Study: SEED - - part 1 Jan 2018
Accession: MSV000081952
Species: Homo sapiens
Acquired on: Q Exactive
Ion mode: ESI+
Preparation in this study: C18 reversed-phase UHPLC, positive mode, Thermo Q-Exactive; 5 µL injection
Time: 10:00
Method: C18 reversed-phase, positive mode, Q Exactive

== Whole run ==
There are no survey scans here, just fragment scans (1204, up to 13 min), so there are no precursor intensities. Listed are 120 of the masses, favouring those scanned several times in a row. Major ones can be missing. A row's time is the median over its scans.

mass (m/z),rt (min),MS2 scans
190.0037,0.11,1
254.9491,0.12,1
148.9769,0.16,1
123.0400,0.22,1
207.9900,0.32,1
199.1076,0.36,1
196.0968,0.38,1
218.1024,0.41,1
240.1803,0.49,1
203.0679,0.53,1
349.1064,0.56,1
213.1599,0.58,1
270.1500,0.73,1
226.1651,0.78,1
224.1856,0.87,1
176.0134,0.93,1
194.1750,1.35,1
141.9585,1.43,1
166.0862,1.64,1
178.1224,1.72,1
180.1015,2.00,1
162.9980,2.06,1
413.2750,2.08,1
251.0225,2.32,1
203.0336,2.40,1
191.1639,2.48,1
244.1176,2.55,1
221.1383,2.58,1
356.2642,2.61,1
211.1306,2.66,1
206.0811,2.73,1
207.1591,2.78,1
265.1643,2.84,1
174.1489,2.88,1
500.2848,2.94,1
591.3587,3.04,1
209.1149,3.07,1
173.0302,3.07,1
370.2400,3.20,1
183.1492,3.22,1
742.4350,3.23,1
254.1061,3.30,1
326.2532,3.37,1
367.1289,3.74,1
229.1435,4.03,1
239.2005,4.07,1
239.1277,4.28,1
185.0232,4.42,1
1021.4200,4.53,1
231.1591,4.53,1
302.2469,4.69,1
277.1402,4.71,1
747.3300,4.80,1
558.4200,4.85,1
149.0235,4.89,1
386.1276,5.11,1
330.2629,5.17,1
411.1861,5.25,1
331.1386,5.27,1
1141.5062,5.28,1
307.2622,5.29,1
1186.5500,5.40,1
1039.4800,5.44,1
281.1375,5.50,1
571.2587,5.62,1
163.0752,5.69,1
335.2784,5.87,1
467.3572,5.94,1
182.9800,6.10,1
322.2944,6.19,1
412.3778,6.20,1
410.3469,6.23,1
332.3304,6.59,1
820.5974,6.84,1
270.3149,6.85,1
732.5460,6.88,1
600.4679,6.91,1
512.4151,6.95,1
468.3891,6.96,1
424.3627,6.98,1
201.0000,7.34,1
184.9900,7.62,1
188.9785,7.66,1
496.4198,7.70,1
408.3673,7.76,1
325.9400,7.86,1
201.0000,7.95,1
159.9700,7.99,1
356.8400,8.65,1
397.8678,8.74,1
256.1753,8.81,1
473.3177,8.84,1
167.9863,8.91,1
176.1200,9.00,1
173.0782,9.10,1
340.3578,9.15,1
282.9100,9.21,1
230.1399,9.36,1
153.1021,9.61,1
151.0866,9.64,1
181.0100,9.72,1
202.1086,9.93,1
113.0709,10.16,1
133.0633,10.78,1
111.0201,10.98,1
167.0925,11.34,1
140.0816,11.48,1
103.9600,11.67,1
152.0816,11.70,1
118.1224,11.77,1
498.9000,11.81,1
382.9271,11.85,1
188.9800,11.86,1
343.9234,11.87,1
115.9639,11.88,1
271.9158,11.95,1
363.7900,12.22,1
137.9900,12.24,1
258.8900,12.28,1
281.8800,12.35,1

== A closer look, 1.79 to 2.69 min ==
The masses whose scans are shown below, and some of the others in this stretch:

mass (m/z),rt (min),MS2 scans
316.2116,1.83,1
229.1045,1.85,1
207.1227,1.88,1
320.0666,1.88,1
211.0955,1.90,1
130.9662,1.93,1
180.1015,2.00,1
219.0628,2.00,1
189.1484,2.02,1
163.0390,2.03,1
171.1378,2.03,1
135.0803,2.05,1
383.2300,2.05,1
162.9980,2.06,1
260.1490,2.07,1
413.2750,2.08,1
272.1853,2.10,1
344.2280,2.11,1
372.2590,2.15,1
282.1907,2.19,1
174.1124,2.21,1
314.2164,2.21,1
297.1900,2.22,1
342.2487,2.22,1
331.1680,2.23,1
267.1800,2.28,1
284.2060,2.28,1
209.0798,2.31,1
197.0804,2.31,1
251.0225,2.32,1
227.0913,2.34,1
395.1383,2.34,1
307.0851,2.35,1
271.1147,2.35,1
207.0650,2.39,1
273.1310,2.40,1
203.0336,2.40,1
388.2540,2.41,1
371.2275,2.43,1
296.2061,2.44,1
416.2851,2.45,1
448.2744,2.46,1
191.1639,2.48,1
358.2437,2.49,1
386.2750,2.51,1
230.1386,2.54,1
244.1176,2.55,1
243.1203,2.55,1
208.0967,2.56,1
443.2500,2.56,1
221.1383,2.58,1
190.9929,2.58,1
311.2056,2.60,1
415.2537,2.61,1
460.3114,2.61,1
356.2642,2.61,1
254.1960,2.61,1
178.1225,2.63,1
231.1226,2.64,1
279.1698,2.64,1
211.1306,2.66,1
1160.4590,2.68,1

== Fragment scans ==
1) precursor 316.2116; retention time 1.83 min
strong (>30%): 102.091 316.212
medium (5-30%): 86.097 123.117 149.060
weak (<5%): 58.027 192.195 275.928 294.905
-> Ion C16H30NO5+, likely [M+H]+ of C16H29NO5; structure open. Estimated probability 0.92. Likely class: Fatty Acyls.
Fragment ions: 86.097 = C5H12N+ | 102.091 = C5H12NO+ | 123.117 = C9H15+ | 149.060 = C9H9O2+ | 316.212 = precursor
Candidates for C16H29NO5 [M+H]+, with the chance of each: COC(=O)CCC(=O)OCCN1C(C)(C)CC(O)CC1(C)C: 0.10 | CC1(C)CC(OC(=O)CCCC(=O)O)CC(C)(C)N1CCO (in silico): 0.04 | COC(=O)CCC(=O)OC1CC(C)(C)N(CCO)C(C)(C)C1 (in silico): 0.04 | something else: 0.82

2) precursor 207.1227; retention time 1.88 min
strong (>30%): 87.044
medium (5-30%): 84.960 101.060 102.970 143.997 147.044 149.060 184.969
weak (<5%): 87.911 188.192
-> Ion C9H19O5+, likely [M+H]+ of C9H18O5; structure open. Estimated probability 0.96.
Fragment ions: 87.044 = C4H7O2+ | 101.060 = C5H9O2+

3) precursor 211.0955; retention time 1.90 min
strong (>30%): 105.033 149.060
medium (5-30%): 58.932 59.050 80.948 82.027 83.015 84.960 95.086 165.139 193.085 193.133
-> Ion C11H15O4+, likely [M+H]+ of C11H14O4; structure open. Estimated probability 0.94. Likely class: Benzene and substituted derivatives.
Fragment ions: 59.050 = C3H7O+ | 95.086 = C7H11+ | 105.033 = C7H5O+ | 149.060 = C9H9O2+ | 193.085 = C11H13O3+
Candidates for C11H14O4 [M+H]+, with the chance of each: 2-(2-Hydroxyethoxy)ethyl benzoate, O=C(OCCOCCO)c1ccccc1: 0.51 | something else: 0.49

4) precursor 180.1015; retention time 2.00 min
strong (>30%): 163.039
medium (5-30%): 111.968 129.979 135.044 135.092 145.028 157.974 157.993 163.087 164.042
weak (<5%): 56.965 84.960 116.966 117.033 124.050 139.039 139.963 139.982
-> Neutral losses: C2H7N to 135.044. Small ions: 135.092 C8H11N2+.

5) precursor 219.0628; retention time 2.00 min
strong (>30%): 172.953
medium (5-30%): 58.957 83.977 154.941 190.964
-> Ion formula C10H12NaO4+; adduct and structure open. Another ion of the same compound would help confirm this. Some main peaks are unassigned, so the spectrum may be mixed.

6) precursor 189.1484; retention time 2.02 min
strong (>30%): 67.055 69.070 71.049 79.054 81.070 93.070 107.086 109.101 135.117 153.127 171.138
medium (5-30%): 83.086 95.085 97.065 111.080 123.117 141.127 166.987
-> Ion C10H21O3+, likely [M+H]+ of C10H20O3; structure open. Estimated probability 0.96.
Fragment ions: 67.055 = C5H7+ | 69.070 = C5H9+ | 71.049 = C4H7O+ | 79.054 = C6H7+ | 81.070 = C6H9+ | 83.086 = C6H11+ | 93.070 = C7H9+ | 95.085 = C7H11+ | 97.065 = C6H9O+ | 107.086 = C8H11+ | 109.101 = C8H13+ | 111.080 = C7H11O+ | 123.117 = C9H15+ | 135.117 = C10H15+ | 141.127 = C9H17O+ | 153.127 = C10H17O+ | 171.138 = C10H19O2+

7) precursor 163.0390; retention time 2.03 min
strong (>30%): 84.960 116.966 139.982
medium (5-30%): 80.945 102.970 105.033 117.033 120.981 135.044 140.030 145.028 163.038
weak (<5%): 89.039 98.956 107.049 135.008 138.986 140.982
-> Best ion formula, uncertain: C9H7O3+. Some main peaks are unassigned, so the spectrum may be mixed.

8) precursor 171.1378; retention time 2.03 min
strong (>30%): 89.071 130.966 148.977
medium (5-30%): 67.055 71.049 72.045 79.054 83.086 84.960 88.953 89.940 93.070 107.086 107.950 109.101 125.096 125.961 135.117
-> Ion formula C10H19O2+; adduct and structure open. Some main peaks are unassigned, so the spectrum may be mixed.

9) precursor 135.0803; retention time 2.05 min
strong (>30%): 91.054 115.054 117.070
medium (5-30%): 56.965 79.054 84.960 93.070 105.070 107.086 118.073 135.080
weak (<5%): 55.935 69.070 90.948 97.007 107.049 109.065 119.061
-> Ion formula C9H11O+; adduct and structure open. Estimated probability 1.00.
Fragment ions: 79.054 = C6H7+ | 91.054 = C7H7+ | 93.070 = C7H9+ | 105.070 = C8H9+ | 107.049 = C7H7O+ | 107.086 = C8H11+ | 117.070 = C9H9+ | 135.080 = precursor

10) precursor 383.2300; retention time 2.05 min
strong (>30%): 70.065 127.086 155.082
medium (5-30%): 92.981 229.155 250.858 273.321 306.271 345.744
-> Ion C18H31N4O5+, likely [M+H]+ of C18H30N4O5; structure open. Estimated probability 0.99. Likely class: Polypeptides.
Fragment ions: 70.065 = C4H8N+ | 127.086 = C6H11N2O+ | 155.082 = C7H11N2O2+ | 229.155 = C11H21N2O3+
Candidates for C18H30N4O5 [M+H]+, with the chance of each: CC(C)CC(NC(=O)C1CCCN1C(=O)C1CCCN1C(=O)CN)C(=O)O (in silico): 0.10 | CCC(C)C(NC(=O)C1CCCN1C(=O)C1CCCN1C(=O)CN)C(=O)O (in silico): 0.06 | something else: 0.84

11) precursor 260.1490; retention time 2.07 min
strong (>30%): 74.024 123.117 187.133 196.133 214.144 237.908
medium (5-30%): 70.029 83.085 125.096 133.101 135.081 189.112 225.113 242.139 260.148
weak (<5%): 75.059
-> Ion C12H22NO5+, likely [M+H]+ of C12H21NO5; structure open. Estimated probability 0.96.
Fragment ions: 70.029 = C3H4NO+ | 74.024 = C2H4NO2+ | 83.085 = C6H11+ | 123.117 = C9H15+ | 125.096 = C8H13O+ | 133.101 = C10H13+ | 135.081 = C9H11O+ | 187.133 = C10H19O3+ | 189.112 = C9H17O4+ | 196.133 = C11H18NO2+ | 214.144 = C11H20NO3+ | 225.113 = C12H17O4+ | 242.139 = C12H20NO4+ | 260.148 = precursor

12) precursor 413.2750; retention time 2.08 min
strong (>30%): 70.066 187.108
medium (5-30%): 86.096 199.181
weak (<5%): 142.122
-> Tentatively CCC(C)C(NC(=O)C(N)CC(C)C)C(=O)N1CCCC1C(=O)NC(C)C(=O)O or a related isomer (C20H36N4O5, [M+H]+). Estimated probability 0.52. Likely class: Polypeptides.
Fragment ions: 70.066 = C4H8N+ | 86.096 = C5H12N+ | 142.122 = C8H16NO+ | 187.108 = C8H15N2O3+ | 199.181 = C11H23N2O+
Candidates for C20H36N4O5 [M+H]+, with the chance of each: CCC(C)C(NC(=O)C(N)CC(C)C)C(=O)N1CCCC1C(=O)NC(C)C(=O)O: 0.18 | CCC(C)C(N)C(=O)NC(C(=O)N1CCCC1C(=O)NC(C)C(=O)O)C(C)CC (in silico): 0.06 | something else: 0.76

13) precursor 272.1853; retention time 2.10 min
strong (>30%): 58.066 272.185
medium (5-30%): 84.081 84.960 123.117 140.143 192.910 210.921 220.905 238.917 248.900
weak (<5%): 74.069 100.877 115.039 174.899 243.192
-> Ion C14H26NO4+, likely [M+H]+ of C14H25NO4; structure open. Estimated probability 0.99.
Fragment ions: 58.066 = C3H8N+ | 84.081 = C5H10N+ | 115.039 = C5H7O3+ | 123.117 = C9H15+ | 140.143 = C9H18N+ | 272.185 = precursor

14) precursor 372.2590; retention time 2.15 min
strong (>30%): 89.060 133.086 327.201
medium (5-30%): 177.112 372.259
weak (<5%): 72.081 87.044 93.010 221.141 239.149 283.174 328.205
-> Ion C16H38NO8+, likely [M+NH4]+ of C16H34O8; structure open. Estimated probability 0.95. Likely class: Organooxygen compounds.
Fragment ions: 89.060 = C4H9O2+ | 133.086 = C6H13O3+ | 177.112 = C8H17O4+ | 239.149 = C10H23O6+ | 327.201 = C14H31O8+ | 372.259 = precursor
Candidates for C16H34O8 [M+NH4]+, with the chance of each: CCOCCOCCOCCOCCOCCOCCOCCO: 0.20 | something else: 0.80

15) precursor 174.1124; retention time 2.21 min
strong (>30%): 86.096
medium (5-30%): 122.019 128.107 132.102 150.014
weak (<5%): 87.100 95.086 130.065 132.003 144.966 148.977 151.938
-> Ion C8H16NO3+, likely [M+H]+ of C8H15NO3; structure open. Estimated probability 1.00. Likely class: Carboxylic acids and derivatives.
Fragment ions: 86.096 = C5H12N+ | 128.107 = C7H14NO+ | 132.102 = C6H14NO2+
Candidates for C8H15NO3 [M+H]+, with the chance of each: N-acetyl-l-leucine, CC(=O)NC(CC(C)C)C(=O)O: 0.19 | N-Acetyl-allo-isoleucine, CCC(C)C(NC(C)=O)C(=O)O: 0.12 | N-acetyl-d-norleucine, CCCCC(NC(C)=O)C(=O)O: 0.10 | something else: 0.59

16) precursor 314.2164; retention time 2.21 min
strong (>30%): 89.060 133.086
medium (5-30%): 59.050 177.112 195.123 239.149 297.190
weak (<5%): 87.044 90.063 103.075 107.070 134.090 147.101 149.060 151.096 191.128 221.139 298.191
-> Ion C13H32NO7+, likely [M+NH4]+ of C13H28O7; structure open. Estimated probability 1.00. Likely class: Organooxygen compounds.
Fragment ions: 59.050 = C3H7O+ | 87.044 = C4H7O2+ | 89.060 = C4H9O2+ | 103.075 = C5H11O2+ | 133.086 = C6H13O3+ | 147.101 = C7H15O3+ | 195.123 = C8H19O5+ | 239.149 = C10H23O6+ | 297.190 = C13H29O7+

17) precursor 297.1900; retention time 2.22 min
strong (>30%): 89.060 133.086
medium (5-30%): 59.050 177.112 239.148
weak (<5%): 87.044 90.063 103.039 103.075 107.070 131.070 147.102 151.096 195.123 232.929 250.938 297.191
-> Comes out with scan 16, and together they fit one molecule, C13H28O7, as [M+NH4]+ there and [M+H]+ here. That would make the ion C13H29O7+.
Fragment ions: 59.050 = C3H7O+ | 87.044 = C4H7O2+ | 89.060 = C4H9O2+ | 103.075 = C5H11O2+ | 107.070 = C4H11O3+ | 133.086 = C6H13O3+ | 147.102 = C7H15O3+ | 151.096 = C6H15O4+ | 177.112 = C8H17O4+ | 195.123 = C8H19O5+ | 297.191 = precursor

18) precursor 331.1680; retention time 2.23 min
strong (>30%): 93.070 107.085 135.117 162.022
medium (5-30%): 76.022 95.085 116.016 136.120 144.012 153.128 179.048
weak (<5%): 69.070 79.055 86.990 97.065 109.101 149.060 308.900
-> Ion formula C15H27N2O4S+; adduct and structure open. Estimated probability 0.95. Likely class: Carboxylic acids and derivatives.
Fragment ions: 76.022 = C2H6NS+ | 93.070 = C7H9+ | 95.085 = C7H11+ | 107.085 = C8H11+ | 116.016 = C4H6NOS+ | 135.117 = C10H15+ | 144.012 = C5H6NO2S+ | 153.128 = C10H17O+ | 162.022 = C5H8NO3S+ | 179.048 = C5H11N2O3S+

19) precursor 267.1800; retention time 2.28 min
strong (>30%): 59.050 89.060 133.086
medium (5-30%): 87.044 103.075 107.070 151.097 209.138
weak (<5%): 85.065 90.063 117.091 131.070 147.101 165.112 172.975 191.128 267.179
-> Ion formula C12H27O6+; adduct and structure open. Estimated probability 1.00. Likely class: Organooxygen compounds.
Fragment ions: 59.050 = C3H7O+ | 87.044 = C4H7O2+ | 89.060 = C4H9O2+ | 103.075 = C5H11O2+ | 107.070 = C4H11O3+ | 133.086 = C6H13O3+ | 151.097 = C6H15O4+ | 191.128 = C9H19O4+ | 209.138 = C9H21O5+ | 267.179 = precursor

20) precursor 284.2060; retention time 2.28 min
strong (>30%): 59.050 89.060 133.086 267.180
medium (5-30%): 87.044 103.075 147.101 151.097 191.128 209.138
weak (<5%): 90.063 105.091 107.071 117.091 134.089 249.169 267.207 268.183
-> Ion C12H30NO6+, likely [M+NH4]+ of C12H26O6; structure open. Estimated probability 0.99. Likely class: Organooxygen compounds.
Fragment ions: 59.050 = C3H7O+ | 87.044 = C4H7O2+ | 89.060 = C4H9O2+ | 103.075 = C5H11O2+ | 133.086 = C6H13O3+ | 147.101 = C7H15O3+ | 151.097 = C6H15O4+ | 191.128 = C9H19O4+ | 209.138 = C9H21O5+ | 267.180 = C12H27O6+
Candidates for C12H26O6 [M+NH4]+, with the chance of each: CC(CO)OCC(C)OCCOCCOCCO (in silico): 0.05 | CC(O)COC(C)COCCOCCOCCO (in silico): 0.05 | COCCOCCOCCOCCOC(C)CO: 0.03 | something else: 0.87

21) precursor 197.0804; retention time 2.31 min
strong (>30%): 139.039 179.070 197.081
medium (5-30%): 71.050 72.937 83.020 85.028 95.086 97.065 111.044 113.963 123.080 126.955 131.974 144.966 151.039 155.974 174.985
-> Best ion formula, uncertain: C10H13O4+. Estimated probability 0.74.
Fragment ions: 71.050 = C4H7O+ | 85.028 = C4H5O2+ | 95.086 = C7H11+ | 97.065 = C6H9O+ | 111.044 = C6H7O2+ | 123.080 = C8H11O+ | 139.039 = C7H7O3+ | 151.039 = C8H7O3+ | 179.070 = C10H11O3+ | 197.081 = precursor

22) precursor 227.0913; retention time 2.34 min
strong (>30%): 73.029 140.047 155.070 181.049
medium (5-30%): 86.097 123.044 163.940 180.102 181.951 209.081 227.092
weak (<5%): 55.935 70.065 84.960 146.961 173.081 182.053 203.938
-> Formula only (level 4): C11H14O5, [M+H]+.
Fragment ions: 73.029 = C3H5O2+ | 123.044 = C7H7O2+ | 140.047 = C7H8O3+• | 155.070 = C8H11O3+ | 181.049 = C9H9O4+ | 209.081 = C11H13O4+ | 227.092 = precursor

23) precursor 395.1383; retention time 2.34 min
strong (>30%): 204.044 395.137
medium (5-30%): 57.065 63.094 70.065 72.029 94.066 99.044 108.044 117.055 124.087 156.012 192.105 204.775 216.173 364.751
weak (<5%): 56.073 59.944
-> Ion C17H23N4O5S+, likely [M+H]+ of C17H22N4O5S; structure open. Estimated probability 0.94. Likely class: Benzene and substituted derivatives.
Fragment ions: 70.065 = C4H8N+ | 94.066 = C6H8N+ | 99.044 = C5H7O2+ | 108.044 = C6H6NO+ | 117.055 = C5H9O3+ | 124.087 = C6H10N3+ | 156.012 = C6H6NO2S+ | 192.105 = C8H18NO2S+ | 395.137 = precursor

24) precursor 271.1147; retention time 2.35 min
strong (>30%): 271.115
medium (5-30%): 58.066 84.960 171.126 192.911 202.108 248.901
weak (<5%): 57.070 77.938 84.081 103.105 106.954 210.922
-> Likely inorganic or metal-containing ion. A better scan would help confirm this. Estimated probability 0.78.

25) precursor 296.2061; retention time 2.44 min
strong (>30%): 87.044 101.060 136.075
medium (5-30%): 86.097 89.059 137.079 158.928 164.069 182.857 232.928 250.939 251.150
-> Small ions: 89.059 C4H9O2+, 87.044 C4H7O2+, 86.097 C5H12N+. Ranked ion formulas (unconfirmed): C13H30NO6+, score 0.41.

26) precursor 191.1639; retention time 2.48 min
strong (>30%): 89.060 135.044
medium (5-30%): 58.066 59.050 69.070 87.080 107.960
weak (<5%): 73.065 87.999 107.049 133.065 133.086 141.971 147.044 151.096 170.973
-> Small ions: 89.060 C4H9O2+, 87.080 C5H11O+, 59.050 C3H7O+.

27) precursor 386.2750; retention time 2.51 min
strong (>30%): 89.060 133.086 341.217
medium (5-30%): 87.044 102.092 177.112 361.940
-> Best ion formula, uncertain: C17H40NO8+. Estimated probability 0.54.
Fragment ions: 87.044 = C4H7O2+ | 89.060 = C4H9O2+ | 133.086 = C6H13O3+ | 177.112 = C8H17O4+ | 341.217 = C15H33O8+
Candidates for C17H36O8 [M+NH4]+, with the chance of each: CC(C)OCCOCCOCCOCCOCCOCCOCCO: 0.34 | something else: 0.66

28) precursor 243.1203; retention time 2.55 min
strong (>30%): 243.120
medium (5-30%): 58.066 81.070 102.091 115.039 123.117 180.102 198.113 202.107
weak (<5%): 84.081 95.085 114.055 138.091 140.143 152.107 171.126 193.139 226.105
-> Small ions: 152.107 C9H14NO+, 138.091 C8H12NO+, 102.091 C5H12NO+, 84.081 C5H10N+, 81.070 C6H9+, 58.066 C3H8N+.

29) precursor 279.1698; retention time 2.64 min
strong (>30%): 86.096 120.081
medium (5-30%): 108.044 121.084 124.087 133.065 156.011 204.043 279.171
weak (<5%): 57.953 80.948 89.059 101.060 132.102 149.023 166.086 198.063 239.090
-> Tentatively H-Leu-Phe-OH, CC(C)CC(N)C(=O)NC(Cc1ccccc1)C(=O)O or a related isomer (C15H22N2O3, [M+H]+). Estimated probability 0.63. Likely class: Carboxylic acids and derivatives.
Fragment ions: 86.096 = C5H12N+ | 108.044 = C6H6NO+ | 120.081 = C8H10N+ | 133.065 = C9H9O+ | 279.171 = precursor
Candidates for C15H22N2O3 [M+H]+, with the chance of each: H-Leu-Phe-OH, CC(C)CC(N)C(=O)NC(Cc1ccccc1)C(=O)O: 0.10 | H-Phe-Leu-OH, CC(C)CC(NC(=O)C(N)Cc1ccccc1)C(=O)O: 0.06 | H-Ile-Phe, CCC(C)C(N)C(=O)NC(Cc1ccccc1)C(=O)O: 0.05 | something else: 0.79

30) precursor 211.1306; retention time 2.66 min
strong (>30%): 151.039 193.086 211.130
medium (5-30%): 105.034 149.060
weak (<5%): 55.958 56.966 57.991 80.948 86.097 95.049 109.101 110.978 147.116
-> Ion formula C10H20NaO3+; adduct and structure open. Another ion of the same compound would help confirm this.

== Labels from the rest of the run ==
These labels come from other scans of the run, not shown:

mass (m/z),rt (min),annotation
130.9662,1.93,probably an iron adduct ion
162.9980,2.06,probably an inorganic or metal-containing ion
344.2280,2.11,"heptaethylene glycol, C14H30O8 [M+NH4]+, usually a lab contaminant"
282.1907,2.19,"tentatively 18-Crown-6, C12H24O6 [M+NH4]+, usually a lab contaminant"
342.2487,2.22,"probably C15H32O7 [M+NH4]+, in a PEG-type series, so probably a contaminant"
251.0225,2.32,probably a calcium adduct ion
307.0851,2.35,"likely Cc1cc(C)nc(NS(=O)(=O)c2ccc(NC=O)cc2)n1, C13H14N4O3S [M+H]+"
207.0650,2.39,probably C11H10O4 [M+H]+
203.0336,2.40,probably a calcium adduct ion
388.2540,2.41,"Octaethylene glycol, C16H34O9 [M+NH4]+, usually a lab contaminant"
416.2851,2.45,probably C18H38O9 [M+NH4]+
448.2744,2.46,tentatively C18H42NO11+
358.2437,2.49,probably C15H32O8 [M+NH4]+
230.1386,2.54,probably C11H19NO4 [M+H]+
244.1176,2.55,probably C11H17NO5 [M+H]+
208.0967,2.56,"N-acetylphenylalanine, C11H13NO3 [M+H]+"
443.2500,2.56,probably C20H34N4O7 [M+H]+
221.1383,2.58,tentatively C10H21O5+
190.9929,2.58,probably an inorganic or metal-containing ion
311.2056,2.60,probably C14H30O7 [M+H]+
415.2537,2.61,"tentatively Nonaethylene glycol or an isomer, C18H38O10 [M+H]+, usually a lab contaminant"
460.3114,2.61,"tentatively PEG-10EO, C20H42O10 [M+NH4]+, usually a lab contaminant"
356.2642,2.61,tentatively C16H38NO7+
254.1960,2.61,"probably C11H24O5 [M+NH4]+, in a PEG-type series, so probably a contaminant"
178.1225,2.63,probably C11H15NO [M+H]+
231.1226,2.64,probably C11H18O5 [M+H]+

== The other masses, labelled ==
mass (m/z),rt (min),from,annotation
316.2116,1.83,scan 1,probably C16H29NO5 [M+H]+
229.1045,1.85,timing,probably [M+Na]+ of the molecule that gives 207.1227 (C9H18O5)
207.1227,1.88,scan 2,probably C9H18O5 [M+H]+
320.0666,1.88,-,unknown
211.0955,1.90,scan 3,probably C11H14O4 [M+H]+
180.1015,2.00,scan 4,unknown
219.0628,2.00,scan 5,probably C10H12NaO4+ (the spectrum may be mixed)
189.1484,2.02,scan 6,probably C10H20O3 [M+H]+
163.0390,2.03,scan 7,tentatively C9H7O3+ (the spectrum may be mixed)
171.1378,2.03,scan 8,probably C10H19O2+ (the spectrum may be mixed)
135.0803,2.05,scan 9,C9H11O+
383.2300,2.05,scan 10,probably C18H30N4O5 [M+H]+
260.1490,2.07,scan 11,probably C12H21NO5 [M+H]+
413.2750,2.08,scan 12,"tentatively CCC(C)C(NC(=O)C(N)CC(C)C)C(=O)N1CCCC1C(=O)NC(C)C(=O)O or an isomer, C20H36N4O5 [M+H]+"
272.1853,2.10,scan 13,probably C14H25NO4 [M+H]+
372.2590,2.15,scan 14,probably C16H34O8 [M+NH4]+
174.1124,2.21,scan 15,probably C8H15NO3 [M+H]+
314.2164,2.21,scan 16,probably C13H28O7 [M+NH4]+
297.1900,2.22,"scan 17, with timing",probably [M+H]+ of the molecule that gives 314.2164 (C13H28O7)
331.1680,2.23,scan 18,C15H27N2O4S+
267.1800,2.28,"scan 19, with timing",probably [M+H]+ of the molecule that gives 284.2060 (C12H26O6)
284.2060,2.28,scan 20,probably C12H26O6 [M+NH4]+
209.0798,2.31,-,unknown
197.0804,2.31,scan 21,tentatively C10H13O4+
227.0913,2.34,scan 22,probably C11H14O5 [M+H]+
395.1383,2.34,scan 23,probably C17H22N4O5S [M+H]+
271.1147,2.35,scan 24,probably an inorganic or metal-containing ion
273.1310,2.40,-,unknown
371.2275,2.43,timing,"probably [M+H]+ of the molecule that gives 388.2540 (Octaethylene glycol), usually a lab contaminant"
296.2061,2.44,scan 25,unknown
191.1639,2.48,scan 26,unknown
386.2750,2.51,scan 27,"tentatively C17H40NO8+, in a PEG-type series, so probably a contaminant"
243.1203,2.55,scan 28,unknown
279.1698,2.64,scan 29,"tentatively H-Leu-Phe-OH or an isomer, C15H22N2O3 [M+H]+"
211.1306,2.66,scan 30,probably C10H20NaO3+
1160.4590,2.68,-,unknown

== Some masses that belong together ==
- At 1.88 min, 2 masses probably come from one molecule, C9H18O5: 207.1227 [M+H]+ and 229.1045 [M+Na]+.
- At 2.21 min, 2 masses probably come from one molecule, C13H28O7: 314.2164 [M+NH4]+ and 297.1900 [M+H]+.
- At 2.28 min, 2 masses probably come from one molecule, C12H26O6: 284.2060 [M+NH4]+ and 267.1800 [M+H]+.
- At 2.41 min, 2 masses probably come from one molecule, Octaethylene glycol (C16H34O9), usually a lab contaminant: 388.2540 [M+NH4]+ and 371.2275 [M+H]+.